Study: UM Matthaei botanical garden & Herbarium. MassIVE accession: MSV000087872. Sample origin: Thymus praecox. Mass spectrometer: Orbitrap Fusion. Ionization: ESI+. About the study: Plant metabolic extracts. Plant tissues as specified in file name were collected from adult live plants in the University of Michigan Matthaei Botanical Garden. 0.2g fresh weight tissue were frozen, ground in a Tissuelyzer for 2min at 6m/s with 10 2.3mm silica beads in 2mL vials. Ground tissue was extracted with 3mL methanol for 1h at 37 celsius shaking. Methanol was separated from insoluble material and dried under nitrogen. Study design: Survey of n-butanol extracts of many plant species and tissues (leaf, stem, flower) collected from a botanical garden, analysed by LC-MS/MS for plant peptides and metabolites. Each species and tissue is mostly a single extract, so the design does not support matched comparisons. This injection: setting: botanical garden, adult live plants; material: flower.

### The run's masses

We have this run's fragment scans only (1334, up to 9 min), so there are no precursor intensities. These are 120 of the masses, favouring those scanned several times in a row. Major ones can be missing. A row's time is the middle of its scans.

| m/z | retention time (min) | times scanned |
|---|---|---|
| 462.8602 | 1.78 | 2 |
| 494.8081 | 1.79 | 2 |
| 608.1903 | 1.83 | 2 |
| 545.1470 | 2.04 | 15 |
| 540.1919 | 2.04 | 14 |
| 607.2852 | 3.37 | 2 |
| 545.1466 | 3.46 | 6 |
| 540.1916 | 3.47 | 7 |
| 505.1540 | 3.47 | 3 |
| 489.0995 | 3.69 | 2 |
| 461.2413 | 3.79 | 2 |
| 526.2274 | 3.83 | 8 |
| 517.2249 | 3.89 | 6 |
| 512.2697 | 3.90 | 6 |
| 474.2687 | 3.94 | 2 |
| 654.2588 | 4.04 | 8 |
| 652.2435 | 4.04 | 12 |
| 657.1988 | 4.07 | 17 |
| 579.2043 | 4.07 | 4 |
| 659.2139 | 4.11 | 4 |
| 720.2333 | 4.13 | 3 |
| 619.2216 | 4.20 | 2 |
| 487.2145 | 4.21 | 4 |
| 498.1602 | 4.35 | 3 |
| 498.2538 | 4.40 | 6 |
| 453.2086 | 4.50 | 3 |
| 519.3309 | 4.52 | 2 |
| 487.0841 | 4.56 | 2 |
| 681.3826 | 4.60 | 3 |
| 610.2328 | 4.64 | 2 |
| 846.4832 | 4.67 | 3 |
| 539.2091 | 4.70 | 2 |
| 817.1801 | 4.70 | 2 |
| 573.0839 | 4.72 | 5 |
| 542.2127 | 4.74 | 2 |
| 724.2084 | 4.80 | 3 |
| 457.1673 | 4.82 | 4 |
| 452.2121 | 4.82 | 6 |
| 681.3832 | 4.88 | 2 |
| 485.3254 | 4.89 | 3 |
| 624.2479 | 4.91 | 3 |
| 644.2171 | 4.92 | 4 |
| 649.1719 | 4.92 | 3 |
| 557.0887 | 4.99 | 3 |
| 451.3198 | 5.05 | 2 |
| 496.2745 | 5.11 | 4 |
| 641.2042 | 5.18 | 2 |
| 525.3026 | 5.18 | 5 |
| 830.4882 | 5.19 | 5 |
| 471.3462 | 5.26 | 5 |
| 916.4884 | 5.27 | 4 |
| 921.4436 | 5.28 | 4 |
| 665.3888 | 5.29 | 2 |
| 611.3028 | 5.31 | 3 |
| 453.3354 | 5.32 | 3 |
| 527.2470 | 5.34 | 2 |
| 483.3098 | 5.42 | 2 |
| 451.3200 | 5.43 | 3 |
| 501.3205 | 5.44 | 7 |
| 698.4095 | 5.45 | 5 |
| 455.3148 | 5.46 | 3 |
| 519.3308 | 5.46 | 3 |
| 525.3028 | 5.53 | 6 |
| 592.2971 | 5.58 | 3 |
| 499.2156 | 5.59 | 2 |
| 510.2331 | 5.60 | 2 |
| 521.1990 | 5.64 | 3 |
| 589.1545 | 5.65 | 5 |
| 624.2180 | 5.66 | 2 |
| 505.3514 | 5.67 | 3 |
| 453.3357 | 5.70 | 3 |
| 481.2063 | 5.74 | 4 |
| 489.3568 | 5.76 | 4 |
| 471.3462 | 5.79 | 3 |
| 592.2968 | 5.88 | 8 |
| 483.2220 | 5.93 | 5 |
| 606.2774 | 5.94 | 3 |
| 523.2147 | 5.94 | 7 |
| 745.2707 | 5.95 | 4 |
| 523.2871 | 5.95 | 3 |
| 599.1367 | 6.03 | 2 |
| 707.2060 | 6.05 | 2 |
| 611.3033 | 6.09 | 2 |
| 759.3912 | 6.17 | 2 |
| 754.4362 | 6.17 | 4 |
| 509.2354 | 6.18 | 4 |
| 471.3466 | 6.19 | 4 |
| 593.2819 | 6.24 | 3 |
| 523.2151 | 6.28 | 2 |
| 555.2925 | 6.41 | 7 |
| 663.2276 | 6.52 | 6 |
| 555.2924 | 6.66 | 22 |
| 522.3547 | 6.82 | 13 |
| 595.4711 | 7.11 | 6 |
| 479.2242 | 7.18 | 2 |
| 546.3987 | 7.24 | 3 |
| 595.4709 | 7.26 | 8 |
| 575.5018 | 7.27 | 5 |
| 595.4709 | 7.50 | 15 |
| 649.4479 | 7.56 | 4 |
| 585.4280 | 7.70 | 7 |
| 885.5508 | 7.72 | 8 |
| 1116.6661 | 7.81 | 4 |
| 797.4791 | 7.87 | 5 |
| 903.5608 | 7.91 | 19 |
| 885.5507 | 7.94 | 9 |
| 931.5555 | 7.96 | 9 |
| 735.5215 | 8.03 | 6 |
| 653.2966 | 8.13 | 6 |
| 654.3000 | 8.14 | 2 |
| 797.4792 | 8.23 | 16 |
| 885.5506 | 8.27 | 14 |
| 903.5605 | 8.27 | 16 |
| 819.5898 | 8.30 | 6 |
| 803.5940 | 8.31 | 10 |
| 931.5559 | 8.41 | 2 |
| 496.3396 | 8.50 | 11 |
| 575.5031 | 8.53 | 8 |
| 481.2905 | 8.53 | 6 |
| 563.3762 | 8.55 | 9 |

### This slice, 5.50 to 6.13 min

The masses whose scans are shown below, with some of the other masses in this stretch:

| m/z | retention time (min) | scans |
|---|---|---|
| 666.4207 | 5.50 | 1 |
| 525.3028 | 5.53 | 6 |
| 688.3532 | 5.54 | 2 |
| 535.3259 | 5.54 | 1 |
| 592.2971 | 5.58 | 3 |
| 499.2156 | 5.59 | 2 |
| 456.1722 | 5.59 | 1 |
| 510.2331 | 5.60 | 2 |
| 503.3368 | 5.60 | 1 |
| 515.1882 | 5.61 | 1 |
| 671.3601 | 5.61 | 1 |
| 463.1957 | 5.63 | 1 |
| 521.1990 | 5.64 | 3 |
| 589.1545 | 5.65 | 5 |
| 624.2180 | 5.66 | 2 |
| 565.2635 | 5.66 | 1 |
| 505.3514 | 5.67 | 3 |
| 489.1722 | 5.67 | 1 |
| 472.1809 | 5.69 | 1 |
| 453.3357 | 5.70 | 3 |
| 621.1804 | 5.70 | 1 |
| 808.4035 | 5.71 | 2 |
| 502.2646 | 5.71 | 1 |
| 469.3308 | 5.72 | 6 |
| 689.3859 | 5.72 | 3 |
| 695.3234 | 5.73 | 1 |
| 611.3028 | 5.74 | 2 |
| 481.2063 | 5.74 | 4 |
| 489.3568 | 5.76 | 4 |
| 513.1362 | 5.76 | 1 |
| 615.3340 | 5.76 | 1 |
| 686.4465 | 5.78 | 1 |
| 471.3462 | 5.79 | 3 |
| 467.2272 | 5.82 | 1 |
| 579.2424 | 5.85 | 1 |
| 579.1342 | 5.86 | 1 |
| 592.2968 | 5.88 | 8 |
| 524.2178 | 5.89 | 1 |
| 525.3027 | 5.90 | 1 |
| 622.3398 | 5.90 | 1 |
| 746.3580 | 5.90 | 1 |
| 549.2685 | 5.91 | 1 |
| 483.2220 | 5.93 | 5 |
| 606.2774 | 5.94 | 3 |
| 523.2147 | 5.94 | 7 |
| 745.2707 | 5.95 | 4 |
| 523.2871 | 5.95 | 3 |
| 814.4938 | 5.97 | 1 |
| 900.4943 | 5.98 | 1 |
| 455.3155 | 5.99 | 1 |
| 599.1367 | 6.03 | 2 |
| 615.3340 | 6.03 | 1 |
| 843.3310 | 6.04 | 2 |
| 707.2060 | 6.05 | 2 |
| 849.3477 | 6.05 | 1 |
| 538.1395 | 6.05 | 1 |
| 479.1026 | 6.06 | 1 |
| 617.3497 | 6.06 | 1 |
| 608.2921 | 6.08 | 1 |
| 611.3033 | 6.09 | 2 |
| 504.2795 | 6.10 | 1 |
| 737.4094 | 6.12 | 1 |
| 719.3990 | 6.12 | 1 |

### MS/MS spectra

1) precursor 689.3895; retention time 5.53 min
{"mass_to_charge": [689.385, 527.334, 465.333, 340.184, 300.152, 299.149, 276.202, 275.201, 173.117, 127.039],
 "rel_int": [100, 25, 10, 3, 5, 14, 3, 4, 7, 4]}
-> Ion formula probably C36H58NaO11+. This scan alone may not settle the call. (p = 0.80).
Peak formulas, by exact mass:
- 689.385 = precursor
- 527.334 = C30H48NaO6+
- 465.333 = C29H46NaO3+
- 299.149 = C15H23O6+
- 275.201 = C18H27O2+
- 173.117 = C9H17O3+
- 127.039 = C6H7O3+

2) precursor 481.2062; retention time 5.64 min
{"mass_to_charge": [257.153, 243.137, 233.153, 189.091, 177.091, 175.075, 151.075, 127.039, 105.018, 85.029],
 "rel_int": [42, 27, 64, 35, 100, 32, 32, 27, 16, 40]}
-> Ion C24H33O10+, likely [M+H]+ of C24H32O10; structure open. (p = 0.92).
Peak formulas, by exact mass:
- 257.153 = C17H21O2+
- 243.137 = C16H19O2+
- 233.153 = C15H21O2+
- 189.091 = C12H13O2+
- 177.091 = C11H13O2+
- 175.075 = C11H11O2+
- 151.075 = C9H11O2+
- 127.039 = C6H7O3+
- 105.018 = C3H5O4+
- 85.029 = C4H5O2+

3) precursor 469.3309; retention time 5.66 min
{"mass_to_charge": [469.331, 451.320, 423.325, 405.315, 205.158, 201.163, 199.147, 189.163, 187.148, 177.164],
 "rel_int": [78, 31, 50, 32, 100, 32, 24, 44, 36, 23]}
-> The ion is C30H45O4+. (p = 1.00).
Peak formulas, by exact mass:
- 469.331 = precursor
- 451.320 = C30H43O3+ (loss of H2O)
- 423.325 = C29H43O2+ (loss of CH2O2)
- 405.315 = C29H41O+ (loss of CH2O2 + H2O)
- 205.158 = C14H21O+
- 201.163 = C15H21+
- 199.147 = C15H19+
- 189.163 = C14H21+
- 187.148 = C14H19+
- 177.164 = C13H21+

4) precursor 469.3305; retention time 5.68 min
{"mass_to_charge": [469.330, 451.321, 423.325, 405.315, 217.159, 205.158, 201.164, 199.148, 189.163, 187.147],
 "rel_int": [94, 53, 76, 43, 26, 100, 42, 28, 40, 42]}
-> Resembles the [M+H]+ spectrum of Hederagenin (CC1(C)CCC2(C(=O)O)CCC3(C)C(=CCC4C5(C)CCC(O)C(C)(CO)C5CCC43C)C2C1, m/z 473.3625); the precursor differs by -H4. Formula C30H44O4, [M+H]+. The formula is firmer than the structure.
Peak formulas, by exact mass:
- 469.330 = precursor
- 451.321 = C30H43O3+ (loss of H2O)
- 423.325 = C29H43O2+ (loss of CH2O2)
- 405.315 = C29H41O+ (loss of CH2O2 + H2O)
- 217.159 = C15H21O+
- 205.158 = C14H21O+
- 201.164 = C15H21+
- 199.148 = C15H19+
- 189.163 = C14H21+
- 187.147 = C14H19+

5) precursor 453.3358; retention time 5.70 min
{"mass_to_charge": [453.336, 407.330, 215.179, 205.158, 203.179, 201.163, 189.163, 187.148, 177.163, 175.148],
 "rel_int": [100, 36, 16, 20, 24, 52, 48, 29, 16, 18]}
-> The ion is C30H45O3+. (p = 1.00). Likely class: Prenol lipids.
Peak formulas, by exact mass:
- 453.336 = precursor
- 407.330 = C29H43O+ (loss of CH2O2)
- 215.179 = C16H23+
- 205.158 = C14H21O+
- 203.179 = C15H23+
- 201.163 = C15H21+
- 189.163 = C14H21+
- 187.148 = C14H19+
- 177.163 = C13H21+
- 175.148 = C13H19+

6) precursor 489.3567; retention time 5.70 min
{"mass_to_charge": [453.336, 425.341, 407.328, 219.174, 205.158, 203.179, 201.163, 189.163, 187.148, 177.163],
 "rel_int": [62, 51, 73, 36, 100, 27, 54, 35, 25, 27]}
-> The ion is C30H49O5+. (p = 1.00).
Peak formulas, by exact mass:
- 453.336 = C30H45O3+ (loss of 2 H2O)
- 425.341 = C29H45O2+ (loss of CH2O2 + H2O)
- 219.174 = C15H23O+
- 205.158 = C14H21O+
- 203.179 = C15H23+
- 201.163 = C15H21+
- 189.163 = C14H21+
- 187.148 = C14H19+
- 177.163 = C13H21+

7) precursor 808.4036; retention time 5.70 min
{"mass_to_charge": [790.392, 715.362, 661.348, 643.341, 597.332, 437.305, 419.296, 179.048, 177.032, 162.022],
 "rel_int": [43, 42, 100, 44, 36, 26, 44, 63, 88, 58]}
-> Precursor loses H2O to 790.392.

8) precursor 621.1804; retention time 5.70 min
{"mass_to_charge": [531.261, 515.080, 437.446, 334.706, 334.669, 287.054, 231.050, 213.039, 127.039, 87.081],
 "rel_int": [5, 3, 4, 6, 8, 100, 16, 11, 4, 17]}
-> Ion formula probably C29H33O15+. (p = 0.66).
Peak formulas, by exact mass:
- 287.054 = C15H11O6+
- 231.050 = C9H11O7+
- 213.039 = C9H9O6+
- 127.039 = C6H7O3+
- 87.081 = C5H11O+

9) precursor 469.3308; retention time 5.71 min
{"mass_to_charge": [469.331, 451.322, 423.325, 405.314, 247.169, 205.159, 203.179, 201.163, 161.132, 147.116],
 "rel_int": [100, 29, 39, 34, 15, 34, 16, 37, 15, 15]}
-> Level 3: related to the [M+H]+ ion of Hederagenin, CC1(C)CCC2(C(=O)O)CCC3(C)C(=CCC4C5(C)CCC(O)C(C)(CO)C5CCC43C)C2C1, with -H4 (-4.0313 Da). Likely C30H44O4, observed as [M+H]+. Treat the relationship as a lead only.
Peak formulas, by exact mass:
- 469.331 = precursor
- 451.322 = C30H43O3+ (loss of H2O)
- 423.325 = C29H43O2+ (loss of CH2O2)
- 405.314 = C29H41O+ (loss of CH2O2 + H2O)
- 247.169 = C16H23O2+
- 205.159 = C14H21O+
- 203.179 = C15H23+
- 201.163 = C15H21+
- 161.132 = C12H17+
- 147.116 = C11H15+

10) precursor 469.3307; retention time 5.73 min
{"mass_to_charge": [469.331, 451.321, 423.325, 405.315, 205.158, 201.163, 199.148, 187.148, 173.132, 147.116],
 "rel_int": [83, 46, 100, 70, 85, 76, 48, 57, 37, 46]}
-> The ion is C30H45O4+. (p = 1.00).
Peak formulas, by exact mass:
- 469.331 = precursor
- 451.321 = C30H43O3+ (loss of H2O)
- 423.325 = C29H43O2+ (loss of CH2O2)
- 405.315 = C29H41O+ (loss of CH2O2 + H2O)
- 205.158 = C14H21O+
- 201.163 = C15H21+
- 199.148 = C15H19+
- 187.148 = C14H19+
- 173.132 = C13H17+
- 147.116 = C11H15+

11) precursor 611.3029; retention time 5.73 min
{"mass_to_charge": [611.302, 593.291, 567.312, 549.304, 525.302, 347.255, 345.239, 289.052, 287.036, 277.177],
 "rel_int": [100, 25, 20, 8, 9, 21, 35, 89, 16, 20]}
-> Ion C29H48NaO12+, likely [M+Na]+ of C29H48O12; structure open. (p = 0.95).
Peak formulas, by exact mass:
- 611.302 = precursor
- 593.291 = C29H46NaO11+ (loss of H2O)
- 567.312 = C28H48NaO10+ (loss of CO2)
- 549.304 = C28H46NaO9+ (loss of CH2O3)
- 525.302 = C26H46NaO9+ (loss of C3H2O3)
- 347.255 = C20H36NaO3+
- 345.239 = C20H34NaO3+
- 289.052 = C9H14NaO9+
- 287.036 = C9H12NaO9+
- 277.177 = C15H26NaO3+

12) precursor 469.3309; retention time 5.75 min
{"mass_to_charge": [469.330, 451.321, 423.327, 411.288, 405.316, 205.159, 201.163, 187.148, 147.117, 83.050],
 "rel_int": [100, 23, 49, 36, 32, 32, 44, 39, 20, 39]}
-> The ion is C30H45O4+. (p = 1.00).
Peak formulas, by exact mass:
- 469.330 = precursor
- 451.321 = C30H43O3+ (loss of H2O)
- 423.327 = C29H43O2+ (loss of CH2O2)
- 411.288 = C27H39O3+ (loss of C3H6O)
- 405.316 = C29H41O+ (loss of CH2O2 + H2O)
- 205.159 = C14H21O+
- 201.163 = C15H21+
- 187.148 = C14H19+
- 147.117 = C11H15+
- 83.050 = C5H7O+

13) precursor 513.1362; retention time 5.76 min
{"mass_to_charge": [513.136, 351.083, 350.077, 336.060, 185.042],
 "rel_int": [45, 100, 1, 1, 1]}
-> Ion C24H26NaO11+, likely [M+Na]+ of C24H26O11; structure open. (p = 0.71).
Peak formulas, by exact mass:
- 513.136 = precursor
- 351.083 = C18H16NaO6+

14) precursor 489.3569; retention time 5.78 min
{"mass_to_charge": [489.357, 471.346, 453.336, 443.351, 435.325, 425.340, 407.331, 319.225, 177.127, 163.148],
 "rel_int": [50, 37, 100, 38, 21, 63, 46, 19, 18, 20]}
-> The ion is C30H49O5+. (p = 1.00). Likely class: Prenol lipids.
Peak formulas, by exact mass:
- 489.357 = precursor
- 471.346 = C30H47O4+ (loss of H2O)
- 453.336 = C30H45O3+ (loss of 2 H2O)
- 443.351 = C29H47O3+ (loss of CH2O2)
- 435.325 = C30H43O2+ (loss of 3 H2O)
- 425.340 = C29H45O2+ (loss of CH2O2 + H2O)
- 407.331 = C29H43O+
- 319.225 = C20H31O3+
- 177.127 = C12H17O+
- 163.148 = C12H19+

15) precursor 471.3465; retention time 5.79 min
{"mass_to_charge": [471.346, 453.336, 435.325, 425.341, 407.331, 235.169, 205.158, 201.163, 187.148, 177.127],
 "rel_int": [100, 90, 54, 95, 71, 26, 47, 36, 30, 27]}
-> The ion is C30H47O4+. (p = 0.99).
Peak formulas, by exact mass:
- 471.346 = precursor
- 453.336 = C30H45O3+ (loss of H2O)
- 435.325 = C30H43O2+ (loss of 2 H2O)
- 425.341 = C29H45O2+ (loss of CH2O2)
- 407.331 = C29H43O+ (loss of CH2O2 + H2O)
- 235.169 = C15H23O2+
- 205.158 = C14H21O+
- 201.163 = C15H21+
- 187.148 = C14H19+
- 177.127 = C12H17O+

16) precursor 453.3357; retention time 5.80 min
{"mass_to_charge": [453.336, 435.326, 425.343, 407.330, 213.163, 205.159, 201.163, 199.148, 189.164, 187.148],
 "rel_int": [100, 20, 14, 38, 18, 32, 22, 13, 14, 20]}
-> The ion is C30H45O3+. (p = 1.00).
Peak formulas, by exact mass:
- 453.336 = precursor
- 435.326 = C30H43O2+ (loss of H2O)
- 425.343 = C29H45O2+ (loss of CO)
- 407.330 = C29H43O+ (loss of CH2O2)
- 213.163 = C16H21+
- 205.159 = C14H21O+
- 201.163 = C15H21+
- 199.148 = C15H19+
- 189.164 = C14H21+
- 187.148 = C14H19+

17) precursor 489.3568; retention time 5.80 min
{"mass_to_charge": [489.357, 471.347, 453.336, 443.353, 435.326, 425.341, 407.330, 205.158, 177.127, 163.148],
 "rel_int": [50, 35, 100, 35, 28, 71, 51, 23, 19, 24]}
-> The ion is C30H49O5+. (p = 1.00). Likely class: Prenol lipids.
Peak formulas, by exact mass:
- 489.357 = precursor
- 471.347 = C30H47O4+ (loss of H2O)
- 453.336 = C30H45O3+ (loss of 2 H2O)
- 443.353 = C29H47O3+ (loss of CH2O2)
- 435.326 = C30H43O2+ (loss of 3 H2O)
- 425.341 = C29H45O2+ (loss of CH2O2 + H2O)
- 407.330 = C29H43O+
- 205.158 = C14H21O+
- 177.127 = C12H17O+
- 163.148 = C12H19+

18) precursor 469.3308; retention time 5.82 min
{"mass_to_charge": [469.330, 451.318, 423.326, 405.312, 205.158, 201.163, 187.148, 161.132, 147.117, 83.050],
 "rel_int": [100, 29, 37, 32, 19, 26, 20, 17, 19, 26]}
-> The ion is C30H45O4+. (p = 1.00). Likely class: Prenol lipids.
Peak formulas, by exact mass:
- 469.330 = precursor
- 451.318 = C30H43O3+ (loss of H2O)
- 423.326 = C29H43O2+ (loss of CH2O2)
- 205.158 = C14H21O+
- 201.163 = C15H21+
- 187.148 = C14H19+
- 161.132 = C12H17+
- 147.117 = C11H15+
- 83.050 = C5H7O+

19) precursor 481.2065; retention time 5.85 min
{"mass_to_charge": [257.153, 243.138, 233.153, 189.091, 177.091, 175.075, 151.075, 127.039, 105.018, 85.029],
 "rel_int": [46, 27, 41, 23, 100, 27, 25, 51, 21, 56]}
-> Ion C24H33O10+, likely [M+H]+ of C24H32O10; structure open. (p = 0.92).
Peak formulas, by exact mass:
- 257.153 = C17H21O2+
- 243.138 = C16H19O2+
- 233.153 = C15H21O2+
- 189.091 = C12H13O2+
- 177.091 = C11H13O2+
- 175.075 = C11H11O2+
- 151.075 = C9H11O2+
- 127.039 = C6H7O3+
- 105.018 = C3H5O4+
- 85.029 = C4H5O2+

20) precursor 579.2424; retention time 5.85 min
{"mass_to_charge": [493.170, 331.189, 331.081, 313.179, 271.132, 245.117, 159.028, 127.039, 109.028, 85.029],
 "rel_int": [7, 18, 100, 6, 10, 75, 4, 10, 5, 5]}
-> Ion C29H39O12+, likely [M+H]+ of C29H38O12; structure open. (p = 0.85).
Peak formulas, by exact mass:
- 493.170 = C24H29O11+ (loss of C5H10O)
- 331.189 = C20H27O4+
- 331.081 = C17H15O7+
- 313.179 = C20H25O3+
- 271.132 = C17H19O3+
- 245.117 = C15H17O3+
- 159.028 = C6H7O5+
- 127.039 = C6H7O3+
- 109.028 = C6H5O2+
- 85.029 = C4H5O2+

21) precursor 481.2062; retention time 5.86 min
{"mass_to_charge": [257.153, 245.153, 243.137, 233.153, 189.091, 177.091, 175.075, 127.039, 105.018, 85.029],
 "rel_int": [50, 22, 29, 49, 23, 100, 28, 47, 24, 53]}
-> Ion C24H33O10+, likely [M+H]+ of C24H32O10; structure open. (p = 0.92).
Peak formulas, by exact mass:
- 257.153 = C17H21O2+
- 245.153 = C16H21O2+
- 243.137 = C16H19O2+
- 233.153 = C15H21O2+
- 189.091 = C12H13O2+
- 177.091 = C11H13O2+
- 175.075 = C11H11O2+
- 127.039 = C6H7O3+
- 105.018 = C3H5O4+
- 85.029 = C4H5O2+

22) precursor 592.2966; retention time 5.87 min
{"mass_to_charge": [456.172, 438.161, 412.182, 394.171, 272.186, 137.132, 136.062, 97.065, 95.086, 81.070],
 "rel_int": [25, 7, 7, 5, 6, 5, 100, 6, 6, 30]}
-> By mass alone: 97.065 C6H9O+, 95.086 C7H11+, 81.070 C6H9+.

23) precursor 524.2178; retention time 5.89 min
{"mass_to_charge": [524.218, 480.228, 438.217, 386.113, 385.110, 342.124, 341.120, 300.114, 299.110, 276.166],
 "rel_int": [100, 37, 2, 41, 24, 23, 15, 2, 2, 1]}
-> The ion is C24H36NaO11+. The selected precursor is its M+1 isotope peak.

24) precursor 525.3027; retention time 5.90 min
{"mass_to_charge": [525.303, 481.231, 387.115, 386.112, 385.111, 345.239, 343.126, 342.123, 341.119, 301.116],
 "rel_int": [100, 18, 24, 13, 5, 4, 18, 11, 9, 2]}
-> The ion is C26H46NaO9+. This scan alone may not settle the call.

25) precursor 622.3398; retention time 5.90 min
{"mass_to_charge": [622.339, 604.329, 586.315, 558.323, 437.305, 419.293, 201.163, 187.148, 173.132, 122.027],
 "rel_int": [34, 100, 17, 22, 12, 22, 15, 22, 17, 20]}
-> Precursor loses H2O to 604.329, CH2O2 + H2O to 558.323. By mass alone: 173.132 C13H17+.

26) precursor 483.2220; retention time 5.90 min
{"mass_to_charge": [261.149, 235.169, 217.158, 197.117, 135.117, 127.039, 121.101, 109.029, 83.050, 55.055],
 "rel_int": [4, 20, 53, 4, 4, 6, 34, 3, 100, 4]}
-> The ion is C24H35O10+. (p = 0.90).
Peak formulas, by exact mass:
- 235.169 = C15H23O2+
- 217.158 = C15H21O+
- 127.039 = C6H7O3+
- 121.101 = C9H13+
- 83.050 = C5H7O+

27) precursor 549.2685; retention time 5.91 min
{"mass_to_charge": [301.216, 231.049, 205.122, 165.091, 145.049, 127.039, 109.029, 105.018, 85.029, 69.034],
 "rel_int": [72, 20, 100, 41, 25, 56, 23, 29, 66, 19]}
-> The ion is C29H41O10+. This scan alone may not settle the call. (p = 0.91).
Peak formulas, by exact mass:
- 301.216 = C20H29O2+
- 231.049 = C9H11O7+
- 205.122 = C13H17O2+
- 165.091 = C10H13O2+
- 145.049 = C6H9O4+
- 127.039 = C6H7O3+
- 109.029 = C6H5O2+
- 105.018 = C3H5O4+
- 85.029 = C4H5O2+
- 69.034 = C4H5O+

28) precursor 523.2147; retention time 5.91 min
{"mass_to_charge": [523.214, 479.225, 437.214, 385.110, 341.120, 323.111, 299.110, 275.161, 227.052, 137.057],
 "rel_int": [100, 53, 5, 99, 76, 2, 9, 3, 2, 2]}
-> Ion C24H36NaO11+, likely [M+Na]+ of C24H36O11; structure open. (p = 0.91).
Peak formulas, by exact mass:
- 523.214 = precursor
- 479.225 = C23H36NaO9+ (loss of CO2)
- 437.214 = C21H34NaO8+ (loss of C3H2O3)
- 385.110 = C15H22NaO10+
- 341.120 = C14H22NaO8+
- 299.110 = C12H20NaO7+

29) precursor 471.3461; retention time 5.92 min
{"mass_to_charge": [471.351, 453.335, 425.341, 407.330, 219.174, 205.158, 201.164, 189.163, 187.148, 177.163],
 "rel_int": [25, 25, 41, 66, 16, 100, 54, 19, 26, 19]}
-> The ion is C30H47O4+. (p = 1.00).
Peak formulas, by exact mass:
- 471.351 = precursor
- 453.335 = C30H45O3+ (loss of H2O)
- 425.341 = C29H45O2+ (loss of CH2O2)
- 407.330 = C29H43O+ (loss of CH2O2 + H2O)
- 219.174 = C15H23O+
- 205.158 = C14H21O+
- 201.164 = C15H21+
- 189.163 = C14H21+
- 187.148 = C14H19+
- 177.163 = C13H21+

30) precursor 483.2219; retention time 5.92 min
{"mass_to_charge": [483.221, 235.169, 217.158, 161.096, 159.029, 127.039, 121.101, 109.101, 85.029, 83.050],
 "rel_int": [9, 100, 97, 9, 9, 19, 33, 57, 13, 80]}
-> The ion is C24H35O10+. (p = 0.90).
Peak formulas, by exact mass:
- 483.221 = precursor
- 235.169 = C15H23O2+
- 217.158 = C15H21O+
- 161.096 = C11H13O+
- 159.029 = C6H7O5+
- 127.039 = C6H7O3+
- 121.101 = C9H13+
- 109.101 = C8H13+
- 85.029 = C4H5O2+
- 83.050 = C5H7O+

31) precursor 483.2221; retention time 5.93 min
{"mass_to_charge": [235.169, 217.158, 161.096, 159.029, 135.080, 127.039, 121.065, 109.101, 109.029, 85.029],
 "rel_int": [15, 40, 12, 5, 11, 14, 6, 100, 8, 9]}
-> The ion is C24H35O10+. (p = 0.97).
Peak formulas, by exact mass:
- 235.169 = C15H23O2+
- 217.158 = C15H21O+
- 161.096 = C11H13O+
- 159.029 = C6H7O5+
- 135.080 = C9H11O+
- 127.039 = C6H7O3+
- 121.065 = C8H9O+
- 109.101 = C8H13+
- 109.029 = C6H5O2+
- 85.029 = C4H5O2+

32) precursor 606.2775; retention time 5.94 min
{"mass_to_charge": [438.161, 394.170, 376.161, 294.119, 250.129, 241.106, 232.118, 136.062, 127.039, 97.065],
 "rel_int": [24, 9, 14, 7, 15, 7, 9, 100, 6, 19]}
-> By mass alone: 136.062 C5H6N5+, 127.039 C6H7O3+, 97.065 C6H9O+. Possible markers: 136.062 (protonated adenine).

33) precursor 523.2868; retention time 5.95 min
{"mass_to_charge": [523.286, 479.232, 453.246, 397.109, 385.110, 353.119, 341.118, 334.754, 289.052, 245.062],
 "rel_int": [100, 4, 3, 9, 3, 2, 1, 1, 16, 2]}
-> Ion formula probably C26H44NaO9+. This scan alone may not settle the call. (p = 0.83).
Peak formulas, by exact mass:
- 523.286 = precursor
- 353.119 = C15H22NaO8+
- 289.052 = C9H14NaO9+
- 245.062 = C8H14NaO7+

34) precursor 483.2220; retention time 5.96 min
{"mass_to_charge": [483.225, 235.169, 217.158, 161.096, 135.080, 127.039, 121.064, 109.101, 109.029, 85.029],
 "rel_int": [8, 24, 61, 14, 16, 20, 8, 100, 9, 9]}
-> The ion is C24H35O10+. (p = 0.97).
Peak formulas, by exact mass:
- 483.225 = precursor
- 235.169 = C15H23O2+
- 217.158 = C15H21O+
- 161.096 = C11H13O+
- 135.080 = C9H11O+
- 127.039 = C6H7O3+
- 121.064 = C8H9O+
- 109.101 = C8H13+
- 109.029 = C6H5O2+
- 85.029 = C4H5O2+

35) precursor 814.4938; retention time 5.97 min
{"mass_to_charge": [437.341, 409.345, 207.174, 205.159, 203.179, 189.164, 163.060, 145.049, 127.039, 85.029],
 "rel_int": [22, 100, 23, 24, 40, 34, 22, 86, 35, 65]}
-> [M+NH4]+ of C42H68O14; a weak lead is Caryocaroside II-1, CC1(C)CCC2(C(=O)O)CCC3(C)C(=CCC4C5(C)CCC(OC6OC(CO)C(O)C(OC7OC(CO)C(O)C(O)C7O)C6O)C(C)(CO)C5CCC43C)C2C1 or something close to it. (p = 0.52). Likely class: Prenol lipids.
Peak formulas, by exact mass:
- 437.341 = C30H45O2+
- 409.345 = C29H45O+
- 207.174 = C14H23O+
- 205.159 = C14H21O+
- 203.179 = C15H23+
- 189.164 = C14H21+
- 163.060 = C6H11O5+
- 145.049 = C6H9O4+
- 127.039 = C6H7O3+
- 85.029 = C4H5O2+

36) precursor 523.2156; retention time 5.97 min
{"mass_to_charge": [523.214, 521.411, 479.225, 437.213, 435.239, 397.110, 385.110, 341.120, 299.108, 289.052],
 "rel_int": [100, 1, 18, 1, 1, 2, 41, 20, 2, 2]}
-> Ion C24H36NaO11+, likely [M+Na]+ of C24H36O11; structure open. (p = 0.91).
Peak formulas, by exact mass:
- 523.214 = precursor
- 479.225 = C23H36NaO9+ (loss of CO2)
- 397.110 = C16H22NaO10+
- 385.110 = C15H22NaO10+
- 341.120 = C14H22NaO8+
- 289.052 = C9H14NaO9+

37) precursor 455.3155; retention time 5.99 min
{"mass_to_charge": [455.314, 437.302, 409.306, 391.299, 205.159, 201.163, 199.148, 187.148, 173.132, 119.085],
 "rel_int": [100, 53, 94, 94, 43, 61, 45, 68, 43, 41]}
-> The ion is C29H43O4+. (p = 1.00).
Peak formulas, by exact mass:
- 455.314 = precursor
- 391.299 = C28H39O+ (loss of CH2O2 + H2O)
- 205.159 = C14H21O+
- 201.163 = C15H21+
- 199.148 = C15H19+
- 187.148 = C14H19+
- 173.132 = C13H17+
- 119.085 = C9H11+

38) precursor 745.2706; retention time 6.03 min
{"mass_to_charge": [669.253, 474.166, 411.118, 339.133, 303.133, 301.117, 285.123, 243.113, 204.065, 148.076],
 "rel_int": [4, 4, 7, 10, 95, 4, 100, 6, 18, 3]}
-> Ion C38H41N4O12+, likely [M+H]+ of C38H40N4O12; structure open. (p = 0.81).
Peak formulas, by exact mass:
- 411.118 = C21H19N2O7+
- 339.133 = C19H19N2O4+
- 303.133 = C16H19N2O4+
- 301.117 = C16H17N2O4+
- 285.123 = C16H17N2O3+
- 243.113 = C14H15N2O2+
- 204.065 = C11H10NO3+
Chance of each structure for C38H40N4O12 [M+H]+:
- COC(=O)C1C(=O)c2c([nH]c(Cc3[nH]c(C=O)c(C)c3CCOC(=O)CC(=O)O)c2C)C1c1[nH]c(C=C2NC(=O)C(C3CO3)=C2C)c(C)c1CCC(=O)O (in silico) 19%
- other 81%

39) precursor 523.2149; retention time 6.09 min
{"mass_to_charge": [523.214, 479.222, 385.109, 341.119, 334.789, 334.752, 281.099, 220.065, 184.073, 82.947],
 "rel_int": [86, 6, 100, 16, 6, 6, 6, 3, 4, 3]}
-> Ion C24H36NaO11+, likely [M+Na]+ of C24H36O11; structure open. (p = 0.93).
Peak formulas, by exact mass:
- 523.214 = precursor
- 385.109 = C15H22NaO10+
- 341.119 = C14H22NaO8+
- 281.099 = C12H18NaO6+

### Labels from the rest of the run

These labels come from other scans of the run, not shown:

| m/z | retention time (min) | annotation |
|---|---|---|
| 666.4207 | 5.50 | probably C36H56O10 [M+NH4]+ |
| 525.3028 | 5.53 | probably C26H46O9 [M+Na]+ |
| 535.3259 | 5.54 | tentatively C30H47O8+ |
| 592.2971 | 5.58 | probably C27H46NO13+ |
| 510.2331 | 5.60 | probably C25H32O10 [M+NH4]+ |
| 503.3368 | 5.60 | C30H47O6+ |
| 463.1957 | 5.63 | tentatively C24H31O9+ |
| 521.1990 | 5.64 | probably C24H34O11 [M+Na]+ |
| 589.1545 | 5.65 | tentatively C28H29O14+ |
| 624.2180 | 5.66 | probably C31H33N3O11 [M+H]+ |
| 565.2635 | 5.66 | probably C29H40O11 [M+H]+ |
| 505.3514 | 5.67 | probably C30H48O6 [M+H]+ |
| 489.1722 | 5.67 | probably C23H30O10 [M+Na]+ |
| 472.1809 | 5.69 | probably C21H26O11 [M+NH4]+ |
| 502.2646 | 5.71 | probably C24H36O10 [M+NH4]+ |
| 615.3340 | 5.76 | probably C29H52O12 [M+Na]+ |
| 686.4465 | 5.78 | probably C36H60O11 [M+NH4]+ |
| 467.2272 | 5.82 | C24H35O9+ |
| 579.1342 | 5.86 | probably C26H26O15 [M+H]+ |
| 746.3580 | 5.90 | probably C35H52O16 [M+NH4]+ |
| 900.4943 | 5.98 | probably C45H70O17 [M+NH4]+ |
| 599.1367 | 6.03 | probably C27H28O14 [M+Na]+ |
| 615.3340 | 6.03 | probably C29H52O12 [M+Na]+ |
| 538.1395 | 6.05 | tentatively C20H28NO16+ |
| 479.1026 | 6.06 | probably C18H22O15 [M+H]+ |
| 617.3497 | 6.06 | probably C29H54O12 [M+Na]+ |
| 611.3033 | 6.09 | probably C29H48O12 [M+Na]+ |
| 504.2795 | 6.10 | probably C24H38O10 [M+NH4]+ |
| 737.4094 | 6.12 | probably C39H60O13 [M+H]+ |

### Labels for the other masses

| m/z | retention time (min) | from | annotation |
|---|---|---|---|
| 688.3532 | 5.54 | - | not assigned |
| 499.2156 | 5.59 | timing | probably [M+H]+ of the molecule that gives 521.1990 (C24H34O11) |
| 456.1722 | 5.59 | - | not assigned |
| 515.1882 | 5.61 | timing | probably [M+Na]+ of the molecule that gives 510.2331 (C25H32O10) |
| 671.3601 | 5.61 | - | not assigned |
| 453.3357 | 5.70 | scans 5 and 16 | C30H45O3+ |
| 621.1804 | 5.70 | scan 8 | tentatively C29H33O15+ |
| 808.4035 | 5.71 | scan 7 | not assigned |
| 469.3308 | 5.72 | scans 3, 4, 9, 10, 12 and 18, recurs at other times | probably C30H44O4 [M+H]+ (perhaps background, or a peak's tail) |
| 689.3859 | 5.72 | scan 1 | tentatively C36H58NaO11+ |
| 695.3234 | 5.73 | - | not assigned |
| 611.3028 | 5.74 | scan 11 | probably C29H48O12 [M+Na]+ |
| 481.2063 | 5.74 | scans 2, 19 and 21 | probably C24H32O10 [M+H]+ |
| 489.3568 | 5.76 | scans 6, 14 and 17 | C30H49O5+ |
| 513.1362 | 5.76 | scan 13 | probably C24H26O11 [M+Na]+ |
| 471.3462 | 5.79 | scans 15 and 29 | C30H47O4+ |
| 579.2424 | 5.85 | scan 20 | probably C29H38O12 [M+H]+ |
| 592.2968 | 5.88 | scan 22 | not assigned |
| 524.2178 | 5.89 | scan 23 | perhaps an isotope peak of C24H36NaO11+ |
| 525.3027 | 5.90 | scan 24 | probably C26H46NaO9+ |
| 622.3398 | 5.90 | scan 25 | not assigned |
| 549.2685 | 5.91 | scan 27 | probably C29H41O10+ |
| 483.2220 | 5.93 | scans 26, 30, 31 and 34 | C24H35O10+ |
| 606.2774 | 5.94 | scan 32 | not assigned |
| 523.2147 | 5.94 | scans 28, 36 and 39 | probably C24H36O11 [M+Na]+ |
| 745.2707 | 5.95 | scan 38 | probably C38H40N4O12 [M+H]+ |
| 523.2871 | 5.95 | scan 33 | tentatively C26H44NaO9+ |
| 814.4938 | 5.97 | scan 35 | tentatively Caryocaroside II-1 or an isomer, C42H68O14 [M+NH4]+ |
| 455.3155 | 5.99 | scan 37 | C29H43O4+ |
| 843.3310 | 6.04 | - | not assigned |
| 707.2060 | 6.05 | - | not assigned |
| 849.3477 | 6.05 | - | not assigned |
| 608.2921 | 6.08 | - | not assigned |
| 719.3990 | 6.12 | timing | probably [M+H-H2O]+ of the molecule that gives 737.4094 (C39H60O13) |

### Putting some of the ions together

- At 5.60 min, 2 masses probably come from one molecule, C25H32O10: 510.2331 [M+NH4]+ and 515.1882 [M+Na]+.
- At 5.64 min, 2 masses probably come from one molecule, C24H34O11: 521.1990 [M+Na]+ and 499.2156 [M+H]+.
- At 6.12 min, 2 masses probably come from one molecule, C39H60O13: 737.4094 [M+H]+ and 719.3990 [M+H-H2O]+.